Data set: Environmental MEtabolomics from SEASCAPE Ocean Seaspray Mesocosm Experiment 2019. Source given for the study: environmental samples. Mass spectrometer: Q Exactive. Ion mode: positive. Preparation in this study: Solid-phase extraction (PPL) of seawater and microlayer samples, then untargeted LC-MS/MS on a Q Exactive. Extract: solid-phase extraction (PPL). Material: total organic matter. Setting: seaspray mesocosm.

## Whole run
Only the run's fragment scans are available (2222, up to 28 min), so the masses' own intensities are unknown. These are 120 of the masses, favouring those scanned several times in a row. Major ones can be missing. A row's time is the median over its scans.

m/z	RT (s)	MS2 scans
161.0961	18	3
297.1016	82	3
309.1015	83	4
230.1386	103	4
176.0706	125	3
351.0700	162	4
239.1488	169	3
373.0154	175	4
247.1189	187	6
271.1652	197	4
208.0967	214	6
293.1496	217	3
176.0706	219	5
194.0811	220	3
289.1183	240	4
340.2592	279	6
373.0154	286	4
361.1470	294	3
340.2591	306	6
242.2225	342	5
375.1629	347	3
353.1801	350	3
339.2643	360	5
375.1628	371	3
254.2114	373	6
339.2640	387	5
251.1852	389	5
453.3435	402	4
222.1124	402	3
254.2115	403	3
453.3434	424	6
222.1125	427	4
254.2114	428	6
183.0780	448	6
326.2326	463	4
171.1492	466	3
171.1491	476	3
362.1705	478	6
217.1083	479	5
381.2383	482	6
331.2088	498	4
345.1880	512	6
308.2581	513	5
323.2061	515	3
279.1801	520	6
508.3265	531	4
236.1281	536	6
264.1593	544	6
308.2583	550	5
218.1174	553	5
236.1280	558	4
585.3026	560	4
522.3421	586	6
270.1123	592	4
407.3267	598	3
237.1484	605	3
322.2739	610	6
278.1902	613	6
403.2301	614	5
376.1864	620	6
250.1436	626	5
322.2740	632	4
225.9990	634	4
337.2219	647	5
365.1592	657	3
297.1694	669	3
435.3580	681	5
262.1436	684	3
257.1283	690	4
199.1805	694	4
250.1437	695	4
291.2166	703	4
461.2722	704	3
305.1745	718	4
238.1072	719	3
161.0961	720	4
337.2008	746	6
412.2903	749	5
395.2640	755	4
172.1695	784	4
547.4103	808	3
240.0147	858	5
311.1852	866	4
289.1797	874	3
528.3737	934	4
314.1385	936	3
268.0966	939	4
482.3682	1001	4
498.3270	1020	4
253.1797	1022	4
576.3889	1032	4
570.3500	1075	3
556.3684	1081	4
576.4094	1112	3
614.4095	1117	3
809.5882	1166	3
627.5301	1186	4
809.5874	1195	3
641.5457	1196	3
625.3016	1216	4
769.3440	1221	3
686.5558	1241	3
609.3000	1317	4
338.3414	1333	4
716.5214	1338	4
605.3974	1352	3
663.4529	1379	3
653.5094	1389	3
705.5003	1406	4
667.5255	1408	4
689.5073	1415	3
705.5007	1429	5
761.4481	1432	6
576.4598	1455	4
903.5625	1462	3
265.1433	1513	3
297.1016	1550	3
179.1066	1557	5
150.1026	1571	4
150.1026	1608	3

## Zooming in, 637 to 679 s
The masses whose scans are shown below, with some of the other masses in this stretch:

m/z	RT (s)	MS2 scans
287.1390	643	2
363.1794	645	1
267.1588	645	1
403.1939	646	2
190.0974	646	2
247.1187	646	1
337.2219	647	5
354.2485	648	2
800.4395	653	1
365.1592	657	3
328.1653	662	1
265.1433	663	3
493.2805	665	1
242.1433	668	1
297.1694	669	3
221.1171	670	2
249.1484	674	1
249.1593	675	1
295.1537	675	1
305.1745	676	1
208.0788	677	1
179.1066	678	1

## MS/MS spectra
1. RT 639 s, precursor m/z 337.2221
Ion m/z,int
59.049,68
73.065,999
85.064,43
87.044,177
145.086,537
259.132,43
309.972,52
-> Best ion formula, uncertain: C16H33O7+. Estimated probability 0.51.
Peaks: m/z 59.049 C3H7O+; m/z 73.065 C4H9O+; m/z 85.064 C5H9O+; m/z 87.044 C4H7O2+; m/z 145.086 C7H13O3+

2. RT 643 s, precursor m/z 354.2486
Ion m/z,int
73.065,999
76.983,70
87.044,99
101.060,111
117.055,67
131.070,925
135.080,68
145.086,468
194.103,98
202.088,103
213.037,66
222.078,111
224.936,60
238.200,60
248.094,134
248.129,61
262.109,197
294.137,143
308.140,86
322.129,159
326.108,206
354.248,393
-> Best ion formula, uncertain: C16H36NO7+. Another ion of the same compound would help confirm this. Estimated probability 0.73.
Peaks: m/z 73.065 C4H9O+; m/z 87.044 C4H7O2+; m/z 101.060 C5H9O2+; m/z 117.055 C5H9O3+; m/z 131.070 C6H11O3+; m/z 135.080 C9H11O+; m/z 145.086 C7H13O3+; m/z 194.103 C7H16NO5+; m/z 354.248 precursor

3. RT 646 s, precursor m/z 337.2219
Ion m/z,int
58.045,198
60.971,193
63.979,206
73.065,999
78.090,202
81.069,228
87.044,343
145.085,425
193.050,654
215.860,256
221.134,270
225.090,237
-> The ion is C16H33O7+. A better scan would help confirm this. Estimated probability 0.93.
Peaks: m/z 73.065 C4H9O+; m/z 81.069 C6H9+; m/z 87.044 C4H7O2+; m/z 145.085 C7H13O3+

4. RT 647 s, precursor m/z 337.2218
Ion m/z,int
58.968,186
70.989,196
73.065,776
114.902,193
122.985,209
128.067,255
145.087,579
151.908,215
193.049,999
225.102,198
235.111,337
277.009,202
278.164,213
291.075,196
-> The ion is C16H33O7+. A better scan would help confirm this.

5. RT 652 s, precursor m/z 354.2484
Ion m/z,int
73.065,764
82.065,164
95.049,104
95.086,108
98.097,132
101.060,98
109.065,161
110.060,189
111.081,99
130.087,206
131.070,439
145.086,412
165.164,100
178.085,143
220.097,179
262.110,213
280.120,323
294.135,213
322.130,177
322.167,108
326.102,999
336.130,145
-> Low-mass fragments fit 145.086 C7H13O3+, 131.070 C6H11O3+, 110.060 C6H8NO+, 109.065 C7H9O+, 101.060 C5H9O2+, 95.086 C7H11+, 95.049 C6H7O+, 82.065 C5H8N+, 73.065 C4H9O+. No confident formula. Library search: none.

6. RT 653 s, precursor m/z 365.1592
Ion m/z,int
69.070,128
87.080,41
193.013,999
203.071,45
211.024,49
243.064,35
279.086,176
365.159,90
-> Best ion formula, uncertain: C19H25O7+. Estimated probability 0.83.
Peaks: m/z 69.070 C5H9+; m/z 87.080 C5H11O+; m/z 193.013 C9H5O5+; m/z 203.071 C12H11O3+; m/z 211.024 C9H7O6+; m/z 279.086 C14H15O6+; m/z 365.159 precursor

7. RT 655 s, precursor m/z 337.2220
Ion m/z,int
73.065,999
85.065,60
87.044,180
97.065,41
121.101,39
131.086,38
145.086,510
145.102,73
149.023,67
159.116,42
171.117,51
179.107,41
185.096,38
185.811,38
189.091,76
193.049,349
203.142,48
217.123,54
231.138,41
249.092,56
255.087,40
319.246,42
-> Best ion formula, uncertain: C16H33O7+. A better scan would help confirm this. Estimated probability 0.88.
Peaks: m/z 73.065 C4H9O+; m/z 85.065 C5H9O+; m/z 87.044 C4H7O2+; m/z 97.065 C6H9O+; m/z 145.086 C7H13O3+; m/z 145.102 C11H13+; m/z 159.116 C12H15+; m/z 171.117 C13H15+; m/z 179.107 C11H15O2+; m/z 203.142 C14H19O+

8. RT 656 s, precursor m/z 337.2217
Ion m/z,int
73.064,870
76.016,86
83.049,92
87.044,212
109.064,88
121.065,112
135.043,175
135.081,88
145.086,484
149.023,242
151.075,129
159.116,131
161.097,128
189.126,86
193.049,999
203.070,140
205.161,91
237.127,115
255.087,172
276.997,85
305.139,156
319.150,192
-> The ion is C16H33O7+. A better scan would help confirm this. Estimated probability 0.92.
Peaks: m/z 73.064 C4H9O+; m/z 83.049 C5H7O+; m/z 87.044 C4H7O2+; m/z 109.064 C7H9O+; m/z 121.065 C8H9O+; m/z 135.043 C8H7O2+; m/z 135.081 C9H11O+; m/z 145.086 C7H13O3+; m/z 151.075 C9H11O2+; m/z 159.116 C12H15+; m/z 161.097 C11H13O+; m/z 189.126 C13H17O+

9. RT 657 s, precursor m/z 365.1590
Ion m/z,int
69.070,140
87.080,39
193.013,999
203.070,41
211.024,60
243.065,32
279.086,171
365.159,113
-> Best ion formula, uncertain: C19H25O7+. Estimated probability 0.83.
Peaks: m/z 69.070 C5H9+; m/z 193.013 C9H5O5+; m/z 203.070 C12H11O3+; m/z 211.024 C9H7O6+; m/z 279.086 C14H15O6+; m/z 365.159 precursor

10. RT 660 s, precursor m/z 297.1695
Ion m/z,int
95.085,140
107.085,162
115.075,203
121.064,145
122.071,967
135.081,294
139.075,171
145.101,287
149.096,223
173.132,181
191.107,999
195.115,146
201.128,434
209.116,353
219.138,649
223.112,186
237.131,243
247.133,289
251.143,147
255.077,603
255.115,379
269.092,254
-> Best ion formula, uncertain: C16H25O5+. Estimated probability 0.77.
Peaks: m/z 95.085 C7H11+; m/z 107.085 C8H11+; m/z 115.075 C6H11O2+; m/z 121.064 C8H9O+; m/z 135.081 C9H11O+; m/z 139.075 C8H11O2+; m/z 145.101 C11H13+; m/z 149.096 C10H13O+; m/z 173.132 C13H17+; m/z 191.107 C12H15O2+; m/z 201.128 C14H17O+; m/z 219.138 C14H19O2+; m/z 247.133 C15H19O3+

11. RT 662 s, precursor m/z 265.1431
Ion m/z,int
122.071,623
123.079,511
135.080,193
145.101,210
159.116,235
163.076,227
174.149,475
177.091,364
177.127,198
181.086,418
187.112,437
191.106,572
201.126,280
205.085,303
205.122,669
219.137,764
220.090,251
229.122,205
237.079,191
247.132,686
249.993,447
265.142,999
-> Ion C15H21O4+, likely [M+H]+ of C15H20O4; structure open. Estimated probability 0.86.
Peaks: m/z 135.080 C9H11O+; m/z 145.101 C11H13+; m/z 159.116 C12H15+; m/z 163.076 C10H11O2+; m/z 177.091 C11H13O2+; m/z 177.127 C12H17O+; m/z 181.086 C10H13O3+; m/z 187.112 C13H15O+; m/z 191.106 C12H15O2+; m/z 201.126 C14H17O+; m/z 205.085 C12H13O3+; m/z 205.122 C13H17O2+; m/z 219.137 C14H19O2+; m/z 229.122 C15H17O2+; m/z 265.142 precursor

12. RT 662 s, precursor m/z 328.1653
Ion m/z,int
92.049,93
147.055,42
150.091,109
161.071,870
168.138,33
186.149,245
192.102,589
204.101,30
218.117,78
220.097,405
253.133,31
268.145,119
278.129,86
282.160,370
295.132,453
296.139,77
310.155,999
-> Ion C18H22N3O3+, likely [M+H]+ of C18H21N3O3; structure open. Estimated probability 0.95.
Peaks: m/z 92.049 C6H6N+; m/z 147.055 C8H7N2O+; m/z 150.091 C9H12NO+; m/z 161.071 C9H9N2O+; m/z 192.102 C11H14NO2+; m/z 218.117 C13H16NO2+; m/z 220.097 C12H14NO3+; m/z 268.145 C16H18N3O+; m/z 278.129 C17H16N3O+; m/z 282.160 C17H20N3O+; m/z 295.132 C17H17N3O2+•; m/z 296.139 C17H18N3O2+; m/z 310.155 C18H20N3O2+

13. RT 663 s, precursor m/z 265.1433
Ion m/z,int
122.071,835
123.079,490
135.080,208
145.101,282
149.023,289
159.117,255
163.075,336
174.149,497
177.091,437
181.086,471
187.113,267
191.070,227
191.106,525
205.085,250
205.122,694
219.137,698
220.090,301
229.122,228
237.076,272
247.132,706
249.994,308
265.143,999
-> Ion C15H21O4+, likely [M+H]+ of C15H20O4; structure open. Estimated probability 0.86.
Peaks: m/z 135.080 C9H11O+; m/z 145.101 C11H13+; m/z 149.023 C8H5O3+; m/z 159.117 C12H15+; m/z 163.075 C10H11O2+; m/z 177.091 C11H13O2+; m/z 181.086 C10H13O3+; m/z 187.113 C13H15O+; m/z 191.070 C11H11O3+; m/z 191.106 C12H15O2+; m/z 205.085 C12H13O3+; m/z 205.122 C13H17O2+; m/z 219.137 C14H19O2+; m/z 229.122 C15H17O2+; m/z 247.132 C15H19O3+; m/z 265.143 precursor

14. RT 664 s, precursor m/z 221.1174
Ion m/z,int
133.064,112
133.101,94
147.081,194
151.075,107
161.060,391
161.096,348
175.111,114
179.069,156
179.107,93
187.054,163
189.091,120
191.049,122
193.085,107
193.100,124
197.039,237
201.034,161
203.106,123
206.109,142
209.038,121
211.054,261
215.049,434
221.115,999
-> Best ion formula, uncertain: C13H17O3+. Estimated probability 0.77.
Peaks: m/z 133.064 C9H9O+; m/z 133.101 C10H13+; m/z 147.081 C10H11O+; m/z 151.075 C9H11O2+; m/z 161.060 C10H9O2+; m/z 161.096 C11H13O+; m/z 175.111 C12H15O+; m/z 179.069 C10H11O3+; m/z 179.107 C11H15O2+; m/z 189.091 C12H13O2+; m/z 193.085 C11H13O3+; m/z 203.106 C13H15O2+; m/z 221.115 precursor

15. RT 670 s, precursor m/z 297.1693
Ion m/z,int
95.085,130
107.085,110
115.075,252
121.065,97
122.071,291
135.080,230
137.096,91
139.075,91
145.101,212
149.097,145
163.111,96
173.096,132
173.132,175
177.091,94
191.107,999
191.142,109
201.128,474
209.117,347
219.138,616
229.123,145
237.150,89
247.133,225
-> Best ion formula, uncertain: C16H25O5+. Estimated probability 0.77.
Peaks: m/z 95.085 C7H11+; m/z 107.085 C8H11+; m/z 115.075 C6H11O2+; m/z 121.065 C8H9O+; m/z 135.080 C9H11O+; m/z 137.096 C9H13O+; m/z 139.075 C8H11O2+; m/z 145.101 C11H13+; m/z 149.097 C10H13O+; m/z 163.111 C11H15O+; m/z 173.132 C13H17+; m/z 177.091 C11H13O2+; m/z 191.107 C12H15O2+; m/z 191.142 C13H19O+; m/z 201.128 C14H17O+; m/z 209.117 C12H17O3+; m/z 219.138 C14H19O2+; m/z 229.123 C15H17O2+; m/z 247.133 C15H19O3+

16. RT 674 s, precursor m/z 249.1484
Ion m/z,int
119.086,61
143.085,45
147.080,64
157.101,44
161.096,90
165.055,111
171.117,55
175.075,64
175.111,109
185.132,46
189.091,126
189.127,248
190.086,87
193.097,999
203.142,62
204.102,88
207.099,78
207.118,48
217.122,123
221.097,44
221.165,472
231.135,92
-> Ion C15H21O3+, likely [M+H]+ of C15H20O3; structure open.

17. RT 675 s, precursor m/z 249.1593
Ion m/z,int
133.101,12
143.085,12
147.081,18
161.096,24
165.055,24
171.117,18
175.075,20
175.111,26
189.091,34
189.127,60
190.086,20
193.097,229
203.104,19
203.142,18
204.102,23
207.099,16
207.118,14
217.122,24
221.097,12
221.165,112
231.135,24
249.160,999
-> Neutral losses: CO to 221.165, C2H7N to 204.102, C4H8 to 193.097. Low-mass fragments fit 171.117 C13H15+, 143.085 C11H11+, 133.101 C10H13+. Formula candidates: C14H21N2O2+ 0.40. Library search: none.

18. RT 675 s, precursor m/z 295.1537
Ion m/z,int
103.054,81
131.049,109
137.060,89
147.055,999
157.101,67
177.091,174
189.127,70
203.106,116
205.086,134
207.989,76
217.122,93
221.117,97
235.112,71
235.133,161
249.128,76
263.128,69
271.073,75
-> Best ion formula, uncertain: C16H23O5+. Another ion of the same compound would help confirm this.

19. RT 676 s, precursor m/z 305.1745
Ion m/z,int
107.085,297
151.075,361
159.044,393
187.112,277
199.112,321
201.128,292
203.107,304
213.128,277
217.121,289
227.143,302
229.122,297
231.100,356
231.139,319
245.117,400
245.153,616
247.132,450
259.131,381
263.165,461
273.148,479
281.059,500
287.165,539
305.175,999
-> Ion C18H25O4+, likely [M+H]+ of C18H24O4; structure open. Estimated probability 0.82.
Peaks: m/z 107.085 C8H11+; m/z 151.075 C9H11O2+; m/z 159.044 C10H7O2+; m/z 187.112 C13H15O+; m/z 199.112 C14H15O+; m/z 201.128 C14H17O+; m/z 203.107 C13H15O2+; m/z 213.128 C15H17O+; m/z 227.143 C16H19O+; m/z 229.122 C15H17O2+; m/z 231.139 C15H19O2+; m/z 245.117 C15H17O3+; m/z 245.153 C16H21O2+; m/z 247.132 C15H19O3+; m/z 263.165 C16H23O3+; m/z 273.148 C17H21O3+; m/z 287.165 C18H23O3+; m/z 305.175 precursor

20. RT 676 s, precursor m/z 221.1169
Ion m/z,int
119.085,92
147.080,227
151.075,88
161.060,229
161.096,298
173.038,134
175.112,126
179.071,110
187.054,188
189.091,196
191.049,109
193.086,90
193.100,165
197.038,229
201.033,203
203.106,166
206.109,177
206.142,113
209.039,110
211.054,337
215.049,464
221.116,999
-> Best ion formula, uncertain: C13H17O3+.

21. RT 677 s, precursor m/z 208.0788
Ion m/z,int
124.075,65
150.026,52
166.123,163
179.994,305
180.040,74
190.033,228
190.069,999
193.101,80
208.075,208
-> Ion C11H14NOS+, likely [M+H]+ of C11H13NOS; structure open. Estimated probability 0.77. Likely class: Benzothiazoles.
Peaks: m/z 124.075 C7H10NO+; m/z 190.069 C11H12NS+

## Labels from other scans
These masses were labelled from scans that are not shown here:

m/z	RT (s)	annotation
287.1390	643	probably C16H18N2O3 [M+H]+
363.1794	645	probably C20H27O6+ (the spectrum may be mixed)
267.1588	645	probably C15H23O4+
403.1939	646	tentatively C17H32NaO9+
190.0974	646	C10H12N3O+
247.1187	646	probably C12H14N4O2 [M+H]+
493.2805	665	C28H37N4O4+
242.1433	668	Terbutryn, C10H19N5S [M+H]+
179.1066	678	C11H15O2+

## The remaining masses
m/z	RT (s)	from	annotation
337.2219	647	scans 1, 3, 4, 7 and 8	tentatively C16H33O7+
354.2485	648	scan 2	tentatively C16H36NO7+
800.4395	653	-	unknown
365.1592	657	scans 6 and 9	tentatively C19H25O7+
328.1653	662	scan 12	probably C18H21N3O3 [M+H]+
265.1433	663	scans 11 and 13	probably C15H20O4 [M+H]+
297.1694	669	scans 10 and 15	tentatively C16H25O5+
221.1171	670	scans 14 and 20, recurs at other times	tentatively C13H17O3+ (perhaps background, or a peak's tail)
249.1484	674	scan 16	probably C15H20O3 [M+H]+
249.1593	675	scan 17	unknown
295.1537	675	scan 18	tentatively C16H23O5+
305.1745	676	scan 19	probably C18H24O4 [M+H]+
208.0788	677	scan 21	probably C11H13NOS [M+H]+